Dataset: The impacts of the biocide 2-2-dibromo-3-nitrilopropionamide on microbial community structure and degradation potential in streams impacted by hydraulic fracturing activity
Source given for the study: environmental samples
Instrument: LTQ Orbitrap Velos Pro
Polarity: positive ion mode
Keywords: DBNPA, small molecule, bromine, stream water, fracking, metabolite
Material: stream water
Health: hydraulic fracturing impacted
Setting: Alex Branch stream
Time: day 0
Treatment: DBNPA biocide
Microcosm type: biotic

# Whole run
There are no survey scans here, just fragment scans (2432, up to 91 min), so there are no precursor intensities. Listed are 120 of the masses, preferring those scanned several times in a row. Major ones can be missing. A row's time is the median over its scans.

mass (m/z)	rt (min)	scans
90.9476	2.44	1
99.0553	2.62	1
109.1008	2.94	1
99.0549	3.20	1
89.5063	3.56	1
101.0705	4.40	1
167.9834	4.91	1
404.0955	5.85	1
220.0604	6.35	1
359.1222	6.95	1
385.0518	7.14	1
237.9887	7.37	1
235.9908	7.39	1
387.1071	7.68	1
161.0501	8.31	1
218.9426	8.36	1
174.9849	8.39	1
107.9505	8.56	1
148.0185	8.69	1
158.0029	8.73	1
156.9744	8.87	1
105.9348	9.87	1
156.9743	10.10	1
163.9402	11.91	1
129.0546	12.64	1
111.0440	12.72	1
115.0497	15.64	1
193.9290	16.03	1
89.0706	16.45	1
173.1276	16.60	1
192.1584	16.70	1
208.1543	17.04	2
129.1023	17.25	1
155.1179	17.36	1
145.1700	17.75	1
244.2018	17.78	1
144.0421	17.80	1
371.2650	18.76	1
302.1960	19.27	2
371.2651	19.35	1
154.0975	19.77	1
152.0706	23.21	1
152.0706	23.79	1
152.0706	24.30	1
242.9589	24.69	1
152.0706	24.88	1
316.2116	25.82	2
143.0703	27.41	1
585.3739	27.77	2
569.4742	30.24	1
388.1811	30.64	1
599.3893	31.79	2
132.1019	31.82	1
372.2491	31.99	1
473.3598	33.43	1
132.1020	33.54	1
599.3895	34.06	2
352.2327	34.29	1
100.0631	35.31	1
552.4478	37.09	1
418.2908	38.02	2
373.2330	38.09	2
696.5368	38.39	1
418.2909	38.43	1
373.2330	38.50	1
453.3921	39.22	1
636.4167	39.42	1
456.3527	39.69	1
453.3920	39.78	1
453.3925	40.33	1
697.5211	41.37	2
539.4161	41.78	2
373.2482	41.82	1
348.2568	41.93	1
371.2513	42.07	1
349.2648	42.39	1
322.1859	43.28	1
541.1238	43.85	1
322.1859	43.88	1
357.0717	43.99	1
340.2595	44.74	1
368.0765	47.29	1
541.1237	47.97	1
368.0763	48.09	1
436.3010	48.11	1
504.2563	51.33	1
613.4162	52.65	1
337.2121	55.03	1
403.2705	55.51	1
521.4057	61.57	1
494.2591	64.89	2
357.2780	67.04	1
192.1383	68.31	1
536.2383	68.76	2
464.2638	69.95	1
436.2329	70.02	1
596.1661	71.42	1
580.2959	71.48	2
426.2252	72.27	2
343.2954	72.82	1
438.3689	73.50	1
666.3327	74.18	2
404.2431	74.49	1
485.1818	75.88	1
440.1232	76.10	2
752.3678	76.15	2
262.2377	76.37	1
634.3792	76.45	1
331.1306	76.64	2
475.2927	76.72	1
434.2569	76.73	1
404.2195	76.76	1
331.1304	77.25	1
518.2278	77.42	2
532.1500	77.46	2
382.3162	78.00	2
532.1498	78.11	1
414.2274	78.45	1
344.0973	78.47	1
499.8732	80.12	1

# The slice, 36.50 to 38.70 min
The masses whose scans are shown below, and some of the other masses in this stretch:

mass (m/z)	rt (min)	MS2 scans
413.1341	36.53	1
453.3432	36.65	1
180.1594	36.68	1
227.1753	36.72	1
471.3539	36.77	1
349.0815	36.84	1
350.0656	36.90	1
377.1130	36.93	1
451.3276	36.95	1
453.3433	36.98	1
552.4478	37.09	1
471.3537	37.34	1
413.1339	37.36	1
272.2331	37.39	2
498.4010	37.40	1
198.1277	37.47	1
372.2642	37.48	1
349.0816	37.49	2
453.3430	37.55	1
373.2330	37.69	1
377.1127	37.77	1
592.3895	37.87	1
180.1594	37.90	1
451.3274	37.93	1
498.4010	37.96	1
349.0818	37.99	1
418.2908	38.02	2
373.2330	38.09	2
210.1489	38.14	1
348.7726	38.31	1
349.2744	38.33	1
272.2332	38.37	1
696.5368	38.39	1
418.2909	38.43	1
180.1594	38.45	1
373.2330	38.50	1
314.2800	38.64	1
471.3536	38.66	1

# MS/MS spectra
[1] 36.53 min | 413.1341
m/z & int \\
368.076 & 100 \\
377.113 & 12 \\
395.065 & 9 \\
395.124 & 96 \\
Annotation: Losses from the precursor: H2O to 395.124, 2 H2O to 377.113, C2H7N to 368.076. Formula candidates: C21H21N2O7+, score 0.65. If right, neutral C21H20N2O7, [M+H]+. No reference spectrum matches.

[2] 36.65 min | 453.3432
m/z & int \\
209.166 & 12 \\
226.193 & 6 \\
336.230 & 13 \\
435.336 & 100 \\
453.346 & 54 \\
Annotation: [M+H]+ of C24H44N4O4; a weak lead is O=C1CCCCC(=O)NCCCCCCNC(=O)CCCCC(=O)NCCCCCCN1 or something close to it. Likely class: Lactams.
Candidates for C24H44N4O4 [M+H]+, with the chance of each:
  O=C1CCCCC(=O)NCCCCCCNC(=O)CCCCC(=O)NCCCCCCN1 (38%)
  O=C1CCCCCNC(=O)CCCCCNC(=O)CCCCCNC(=O)CCCCCN1 (8%)
  something else (54%)

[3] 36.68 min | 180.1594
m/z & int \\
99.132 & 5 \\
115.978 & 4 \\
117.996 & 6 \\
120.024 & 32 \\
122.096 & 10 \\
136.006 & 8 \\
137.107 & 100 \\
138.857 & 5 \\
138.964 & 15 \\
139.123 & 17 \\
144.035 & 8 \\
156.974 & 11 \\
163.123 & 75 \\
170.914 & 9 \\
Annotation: No confident formula. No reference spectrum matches.

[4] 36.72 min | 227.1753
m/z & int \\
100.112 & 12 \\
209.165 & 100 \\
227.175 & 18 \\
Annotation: Losses from the precursor: H2O to 209.165. Fragments: 209.165 C12H21N2O+, 100.112 C6H14N+. C12H23N2O2+; most likely C12H22N2O2 as [M+H]+. No structure assigned.
Candidates for C12H22N2O2 [M+H]+, with the chance of each:
  1,8-diazacyclotetradecane-2,7-dione, O=C1CCCCC(=O)NCCCCCCN1 (23%)
  something else (77%)

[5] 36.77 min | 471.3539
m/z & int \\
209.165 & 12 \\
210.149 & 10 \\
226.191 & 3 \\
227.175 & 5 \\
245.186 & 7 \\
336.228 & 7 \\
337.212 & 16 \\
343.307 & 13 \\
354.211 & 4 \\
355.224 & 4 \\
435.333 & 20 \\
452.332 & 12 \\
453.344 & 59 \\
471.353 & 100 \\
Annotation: Losses from the precursor: H2O to 453.344, 2 H2O to 435.333. Assigned ions: 453.344 C24H45N4O4+, 435.333 C24H43N4O3+, 343.307 C18H39N4O2+. Likely NCCCCCCNC(=O)CCCCC(=O)NCCCCCCNC(=O)CCCCC(=O)O (C24H46N4O5, [M+H]+). Likely class: Fatty Acyls.
Candidates for C24H46N4O5 [M+H]+, with the chance of each:
  NCCCCCCNC(=O)CCCCC(=O)NCCCCCCNC(=O)CCCCC(=O)O (74%)
  something else (26%)

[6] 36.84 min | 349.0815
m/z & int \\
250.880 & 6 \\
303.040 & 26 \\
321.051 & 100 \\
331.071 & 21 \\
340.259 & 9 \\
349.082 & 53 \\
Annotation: Losses from the precursor: H2O to 331.071, C2H4 to 321.051, C2H6O to 303.040. Formula candidates: C19H13N2O5+, score 0.62; C17H18O6P+, score 0.19. If right, neutral C19H12N2O5, [M+H]+. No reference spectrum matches.

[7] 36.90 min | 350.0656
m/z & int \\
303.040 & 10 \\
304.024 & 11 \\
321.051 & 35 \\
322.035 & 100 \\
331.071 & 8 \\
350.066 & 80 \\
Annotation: Losses from the precursor: C2H4 to 322.035, C2H6O to 304.024. No confident formula. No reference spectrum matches.

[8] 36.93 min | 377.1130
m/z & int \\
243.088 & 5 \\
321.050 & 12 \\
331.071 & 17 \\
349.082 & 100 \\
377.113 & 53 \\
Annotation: Losses from the precursor: C2H4 to 349.082, C2H6O to 331.071, C4H8 to 321.050. Formula candidates: C21H17N2O5+, score 0.49; C19H22O6P+, score 0.08. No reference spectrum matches.

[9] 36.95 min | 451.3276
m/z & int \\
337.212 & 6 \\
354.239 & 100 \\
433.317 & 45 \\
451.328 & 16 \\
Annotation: Losses from the precursor: H2O to 433.317. Ion formula probably C24H43N4O4+.
Candidates for C24H42N4O4 [M+H]+, with the chance of each:
  O=C1CCCCC(=O)NCCCCCCNC(=O)CCCCC(=O)NCCCCC=CN1 (in silico) (12%)
  something else (88%)

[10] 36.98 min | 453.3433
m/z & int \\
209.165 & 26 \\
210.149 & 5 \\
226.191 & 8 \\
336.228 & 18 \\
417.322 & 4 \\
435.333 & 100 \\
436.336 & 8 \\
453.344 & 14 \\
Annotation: Losses from the precursor: H2O to 435.333. Tentatively O=C1CCCCC(=O)NCCCCCCNC(=O)CCCCC(=O)NCCCCCCN1 (C24H44N4O4, [M+H]+). Likely class: Lactams.
Candidates for C24H44N4O4 [M+H]+, with the chance of each:
  O=C1CCCCC(=O)NCCCCCCNC(=O)CCCCC(=O)NCCCCCCN1 (65%)
  O=C1CCCCCNC(=O)CCCCCNC(=O)CCCCCNC(=O)CCCCCN1 (8%)
  something else (27%)

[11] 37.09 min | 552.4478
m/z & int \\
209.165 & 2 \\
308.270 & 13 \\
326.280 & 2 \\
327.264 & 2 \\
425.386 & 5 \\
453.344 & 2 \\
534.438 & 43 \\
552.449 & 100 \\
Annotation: Losses from the precursor: H2O to 534.438. C30H58N5O4+; most likely C30H57N5O4 as [M+H]+. No structure assigned.
Candidates for C30H57N5O4 [M+H]+, with the chance of each:
  O=C1CCCCC(=O)NCCCCCCNC(=O)CCCCC(=O)NCCCCCCNCCCCCCN1 (in silico) (17%)
  something else (83%)

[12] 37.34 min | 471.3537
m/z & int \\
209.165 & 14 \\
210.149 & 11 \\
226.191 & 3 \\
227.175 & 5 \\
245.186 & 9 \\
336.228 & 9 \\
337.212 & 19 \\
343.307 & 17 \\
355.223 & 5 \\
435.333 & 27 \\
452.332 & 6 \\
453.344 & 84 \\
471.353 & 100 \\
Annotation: Losses from the precursor: H2O to 453.344, 2 H2O to 435.333. Assigned product ions: 453.344 C24H45N4O4+, 435.333 C24H43N4O3+, 343.307 C18H39N4O2+, 245.186 C12H25N2O3+, 210.149 C12H20NO2+, 209.165 C12H21N2O+. Likely NCCCCCCNC(=O)CCCCC(=O)NCCCCCCNC(=O)CCCCC(=O)O (C24H46N4O5, [M+H]+). Likely class: Fatty Acyls.
Candidates for C24H46N4O5 [M+H]+, with the chance of each:
  NCCCCCCNC(=O)CCCCC(=O)NCCCCCCNC(=O)CCCCC(=O)O (75%)
  something else (25%)

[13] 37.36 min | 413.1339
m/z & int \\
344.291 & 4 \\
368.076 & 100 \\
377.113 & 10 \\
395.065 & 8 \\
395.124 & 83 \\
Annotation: Losses from the precursor: H2O to 395.124, C2H7N to 368.076. Formula candidates: C21H21N2O7+, score 0.67. If right, neutral C21H20N2O7, [M+H]+. If C21H21N2O7+: fragments: 395.124 C21H19N2O6+, 377.113 C21H17N2O5+, 368.076 C19H14NO7+. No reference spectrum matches.

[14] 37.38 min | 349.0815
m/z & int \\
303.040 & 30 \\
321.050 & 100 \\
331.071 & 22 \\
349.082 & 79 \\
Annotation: Losses from the precursor: H2O to 331.071, C2H4 to 321.050, C2H6O to 303.040. Formula candidates: C19H13N2O5+, score 0.75. If right, neutral C19H12N2O5, [M+H]+. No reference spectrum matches.

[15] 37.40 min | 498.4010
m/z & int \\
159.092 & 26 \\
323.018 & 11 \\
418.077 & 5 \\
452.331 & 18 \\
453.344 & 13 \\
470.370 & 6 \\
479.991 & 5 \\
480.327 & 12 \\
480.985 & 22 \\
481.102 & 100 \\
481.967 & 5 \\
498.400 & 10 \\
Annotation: Losses from the precursor: C2H7N to 453.344. By mass alone: 159.092 C10H11N2+. No confident formula. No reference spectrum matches.

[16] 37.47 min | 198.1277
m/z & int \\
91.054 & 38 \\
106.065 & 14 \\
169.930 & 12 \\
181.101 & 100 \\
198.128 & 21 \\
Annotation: Losses from the precursor: NH3 to 181.101. Fragments: 181.101 C14H13+, 106.065 C7H8N+, 91.054 C7H7+. [M+H]+ of C14H15N; a weak lead is Dibenzylamine, c1ccc(CNCc2ccccc2)cc1 or something close to it. Likely class: Benzene and substituted derivatives.
Candidates for C14H15N [M+H]+, with the chance of each:
  Dibenzylamine, c1ccc(CNCc2ccccc2)cc1 (40%)
  something else (60%)

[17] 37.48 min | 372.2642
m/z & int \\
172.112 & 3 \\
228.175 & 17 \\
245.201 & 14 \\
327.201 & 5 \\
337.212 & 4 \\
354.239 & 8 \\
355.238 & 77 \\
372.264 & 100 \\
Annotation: C22H34N3O2+; most likely C22H33N3O2 as [M+H]+. No structure assigned.

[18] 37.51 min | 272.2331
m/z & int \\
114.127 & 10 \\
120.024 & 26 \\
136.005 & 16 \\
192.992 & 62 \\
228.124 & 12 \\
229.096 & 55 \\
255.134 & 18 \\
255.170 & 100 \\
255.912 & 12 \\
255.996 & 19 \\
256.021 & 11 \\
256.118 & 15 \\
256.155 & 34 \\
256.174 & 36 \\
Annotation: By mass alone: 114.127 C7H16N+. No confident formula. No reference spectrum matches.

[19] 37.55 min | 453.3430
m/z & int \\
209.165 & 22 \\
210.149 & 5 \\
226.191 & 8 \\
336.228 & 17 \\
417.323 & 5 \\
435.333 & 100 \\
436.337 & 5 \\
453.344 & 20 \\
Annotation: Losses from the precursor: H2O to 435.333. Tentatively O=C1CCCCC(=O)NCCCCCCNC(=O)CCCCC(=O)NCCCCCCN1 (C24H44N4O4, [M+H]+). Likely class: Lactams.
Candidates for C24H44N4O4 [M+H]+, with the chance of each:
  O=C1CCCCC(=O)NCCCCCCNC(=O)CCCCC(=O)NCCCCCCN1 (65%)
  O=C1CCCCCNC(=O)CCCCCNC(=O)CCCCCNC(=O)CCCCCN1 (8%)
  something else (27%)

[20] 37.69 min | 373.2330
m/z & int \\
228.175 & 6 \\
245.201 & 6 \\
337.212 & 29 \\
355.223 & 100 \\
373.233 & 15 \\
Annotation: Losses from the precursor: H2O to 355.223, 2 H2O to 337.212. C18H33N2O6+; most likely C18H32N2O6 as [M+H]+. No structure assigned.
Candidates for C18H32N2O6 [M+H]+, with the chance of each:
  O=C(O)CCCCC(=O)NCCCCCCNC(=O)CCCCC(=O)O (23%)
  O=C(O)CCCCCNC(=O)CCCCCNC(=O)CCCCC(=O)O (in silico) (13%)
  something else (64%)

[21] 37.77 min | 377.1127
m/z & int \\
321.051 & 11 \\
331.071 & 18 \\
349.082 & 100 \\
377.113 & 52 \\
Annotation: Losses from the precursor: C2H4 to 349.082, C2H6O to 331.071, C4H8 to 321.051. Formula candidates: C21H17N2O5+, score 0.51. If right, neutral C21H16N2O5, [M+H]+. If C21H17N2O5+: fragments: 349.082 C19H13N2O5+, 331.071 C19H11N2O4+. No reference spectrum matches.

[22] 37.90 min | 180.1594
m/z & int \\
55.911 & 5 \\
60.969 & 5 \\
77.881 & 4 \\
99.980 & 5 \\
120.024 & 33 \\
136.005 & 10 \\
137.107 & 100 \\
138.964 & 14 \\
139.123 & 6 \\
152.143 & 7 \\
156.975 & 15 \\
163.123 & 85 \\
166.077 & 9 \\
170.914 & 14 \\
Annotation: No confident formula. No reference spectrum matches.

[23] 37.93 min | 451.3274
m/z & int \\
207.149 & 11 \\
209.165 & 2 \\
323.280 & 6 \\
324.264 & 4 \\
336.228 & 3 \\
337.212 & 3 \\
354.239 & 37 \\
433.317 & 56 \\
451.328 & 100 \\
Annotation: Losses from the precursor: H2O to 433.317. Peaks explained: 433.317 C24H41N4O3+, 354.239 C18H32N3O4+, 207.149 C12H19N2O+. Ion formula probably C24H43N4O4+.
Candidates for C24H42N4O4 [M+H]+, with the chance of each:
  O=C1CCCCC(=O)NCCCCCCNC(=O)CCCCC(=O)NCCCCC=CN1 (in silico) (12%)
  something else (88%)

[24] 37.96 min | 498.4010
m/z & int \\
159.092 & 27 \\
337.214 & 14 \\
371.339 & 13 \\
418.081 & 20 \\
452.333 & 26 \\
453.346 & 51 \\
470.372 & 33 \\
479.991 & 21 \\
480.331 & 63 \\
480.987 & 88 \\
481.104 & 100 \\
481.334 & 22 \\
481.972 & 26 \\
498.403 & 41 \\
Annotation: Losses from the precursor: C2H4 to 470.372, C2H7N to 453.346. Ion formula probably C26H52N5O4+. A better scan would help confirm this. Much of the strong signal is not assigned to this ion.

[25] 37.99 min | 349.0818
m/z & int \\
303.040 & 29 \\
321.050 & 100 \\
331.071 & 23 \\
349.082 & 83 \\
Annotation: Losses from the precursor: H2O to 331.071, C2H4 to 321.050, C2H6O to 303.040. Formula candidates: C19H13N2O5+, score 0.74; C17H15F2N2O2S+, score 0.16. If right, neutral C19H12N2O5, [M+H]+. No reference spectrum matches.

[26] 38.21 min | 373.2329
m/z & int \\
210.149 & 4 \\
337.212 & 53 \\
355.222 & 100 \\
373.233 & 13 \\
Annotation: Losses from the precursor: H2O to 355.222, 2 H2O to 337.212. C18H33N2O6+; most likely C18H32N2O6 as [M+H]+. No structure assigned.
Candidates for C18H32N2O6 [M+H]+, with the chance of each:
  O=C(O)CCCCC(=O)NCCCCCCNC(=O)CCCCC(=O)O (23%)
  O=C(O)CCCCCNC(=O)CCCCCNC(=O)CCCCC(=O)O (in silico) (13%)
  something else (64%)

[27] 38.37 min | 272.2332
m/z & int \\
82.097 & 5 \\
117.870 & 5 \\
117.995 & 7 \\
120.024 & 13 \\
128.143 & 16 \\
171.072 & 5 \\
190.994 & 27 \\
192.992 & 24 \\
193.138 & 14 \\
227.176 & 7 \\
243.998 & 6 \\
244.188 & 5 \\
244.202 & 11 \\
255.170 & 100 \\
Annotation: Losses from the precursor: C2H4 to 244.202. By mass alone: 128.143 C8H18N+. No confident formula. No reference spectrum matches.

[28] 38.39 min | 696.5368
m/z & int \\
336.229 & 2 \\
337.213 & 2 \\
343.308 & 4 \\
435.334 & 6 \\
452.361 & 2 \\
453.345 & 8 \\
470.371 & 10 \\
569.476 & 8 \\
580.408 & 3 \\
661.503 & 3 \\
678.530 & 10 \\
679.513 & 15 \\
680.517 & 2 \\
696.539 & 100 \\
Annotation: Losses from the precursor: NH3 to 679.513, H2O to 678.530, H2O + NH3 to 661.503. C36H70N7O6+; most likely C36H69N7O6 as [M+H]+. No structure assigned.

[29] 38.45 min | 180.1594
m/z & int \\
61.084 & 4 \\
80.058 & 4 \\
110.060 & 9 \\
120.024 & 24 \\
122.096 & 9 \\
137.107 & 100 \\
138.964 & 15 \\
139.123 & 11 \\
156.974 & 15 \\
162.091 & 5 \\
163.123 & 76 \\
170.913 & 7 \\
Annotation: No confident formula. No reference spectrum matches.

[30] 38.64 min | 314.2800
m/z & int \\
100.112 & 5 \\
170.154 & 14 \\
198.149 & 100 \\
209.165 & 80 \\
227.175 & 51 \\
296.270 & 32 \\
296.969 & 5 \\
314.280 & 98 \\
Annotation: C17H36N3O2+; most likely C17H35N3O2 as [M+H]+. No structure assigned.
Candidates for C17H35N3O2 [M+H]+, with the chance of each:
  CCCCCNC(=O)CCCCC(=O)NCCCCCCN (in silico) (20%)
  something else (80%)

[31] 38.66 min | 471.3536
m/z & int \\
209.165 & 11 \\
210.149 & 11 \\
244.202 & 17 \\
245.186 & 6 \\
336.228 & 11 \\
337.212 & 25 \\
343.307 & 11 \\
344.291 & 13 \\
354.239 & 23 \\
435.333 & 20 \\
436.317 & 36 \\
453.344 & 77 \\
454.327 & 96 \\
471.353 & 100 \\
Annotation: Ion formula probably C24H47N4O5+. This ion alone may not settle the call.

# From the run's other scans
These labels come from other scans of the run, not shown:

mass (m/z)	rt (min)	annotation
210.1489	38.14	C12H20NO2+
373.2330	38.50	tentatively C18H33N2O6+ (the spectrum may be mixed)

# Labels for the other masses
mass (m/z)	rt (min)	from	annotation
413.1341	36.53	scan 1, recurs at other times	unassigned (perhaps background, or a peak's tail)
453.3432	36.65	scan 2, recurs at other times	tentatively O=C1CCCCC(=O)NCCCCCCNC(=O)CCCCC(=O)NCCCCCCN1 or an isomer, C24H44N4O4 [M+H]+, usually a lab contaminant (perhaps background, or a peak's tail)
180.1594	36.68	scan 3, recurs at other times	unassigned (perhaps background, or a peak's tail)
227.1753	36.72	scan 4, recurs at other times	probably C12H22N2O2 [M+H]+ (perhaps background, or a peak's tail)
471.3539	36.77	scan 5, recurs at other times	likely NCCCCCCNC(=O)CCCCC(=O)NCCCCCCNC(=O)CCCCC(=O)O, C24H46N4O5 [M+H]+, usually a lab contaminant (perhaps background, or a peak's tail)
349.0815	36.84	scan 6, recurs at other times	unassigned (perhaps background, or a peak's tail)
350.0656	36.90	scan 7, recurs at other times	unassigned (perhaps background, or a peak's tail)
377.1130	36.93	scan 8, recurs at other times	unassigned (perhaps background, or a peak's tail)
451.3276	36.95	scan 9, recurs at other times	tentatively C24H43N4O4+ (perhaps background, or a peak's tail)
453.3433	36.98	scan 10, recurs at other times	tentatively O=C1CCCCC(=O)NCCCCCCNC(=O)CCCCC(=O)NCCCCCCN1, C24H44N4O4 [M+H]+, usually a lab contaminant (perhaps background, or a peak's tail)
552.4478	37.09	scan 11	probably C30H57N5O4 [M+H]+
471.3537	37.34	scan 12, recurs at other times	likely NCCCCCCNC(=O)CCCCC(=O)NCCCCCCNC(=O)CCCCC(=O)O, C24H46N4O5 [M+H]+, usually a lab contaminant (perhaps background, or a peak's tail)
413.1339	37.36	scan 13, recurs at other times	unassigned (perhaps background, or a peak's tail)
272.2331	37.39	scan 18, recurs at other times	unassigned (perhaps background, or a peak's tail)
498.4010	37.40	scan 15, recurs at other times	unassigned (perhaps background, or a peak's tail)
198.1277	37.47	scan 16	tentatively Dibenzylamine or an isomer, C14H15N [M+H]+, usually a lab contaminant
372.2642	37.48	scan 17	probably C22H33N3O2 [M+H]+
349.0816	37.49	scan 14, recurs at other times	unassigned (perhaps background, or a peak's tail)
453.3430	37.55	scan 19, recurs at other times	tentatively O=C1CCCCC(=O)NCCCCCCNC(=O)CCCCC(=O)NCCCCCCN1, C24H44N4O4 [M+H]+, usually a lab contaminant (perhaps background, or a peak's tail)
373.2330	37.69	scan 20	probably C18H32N2O6 [M+H]+
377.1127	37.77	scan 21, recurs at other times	unassigned (perhaps background, or a peak's tail)
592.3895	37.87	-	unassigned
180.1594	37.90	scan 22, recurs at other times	unassigned (perhaps background, or a peak's tail)
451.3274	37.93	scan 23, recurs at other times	tentatively C24H43N4O4+ (perhaps background, or a peak's tail)
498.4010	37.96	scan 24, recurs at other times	tentatively C26H52N5O4+ (the spectrum may be mixed) (perhaps background, or a peak's tail)
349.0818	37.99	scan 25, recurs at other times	unassigned (perhaps background, or a peak's tail)
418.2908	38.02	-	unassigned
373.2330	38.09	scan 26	probably C18H32N2O6 [M+H]+
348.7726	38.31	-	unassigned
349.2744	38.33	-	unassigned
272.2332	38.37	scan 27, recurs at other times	unassigned (perhaps background, or a peak's tail)
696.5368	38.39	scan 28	probably C36H69N7O6 [M+H]+
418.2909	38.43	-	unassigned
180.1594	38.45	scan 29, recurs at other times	unassigned (perhaps background, or a peak's tail)
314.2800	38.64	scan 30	probably C17H35N3O2 [M+H]+
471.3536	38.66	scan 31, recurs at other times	tentatively C24H47N4O5+ (perhaps background, or a peak's tail)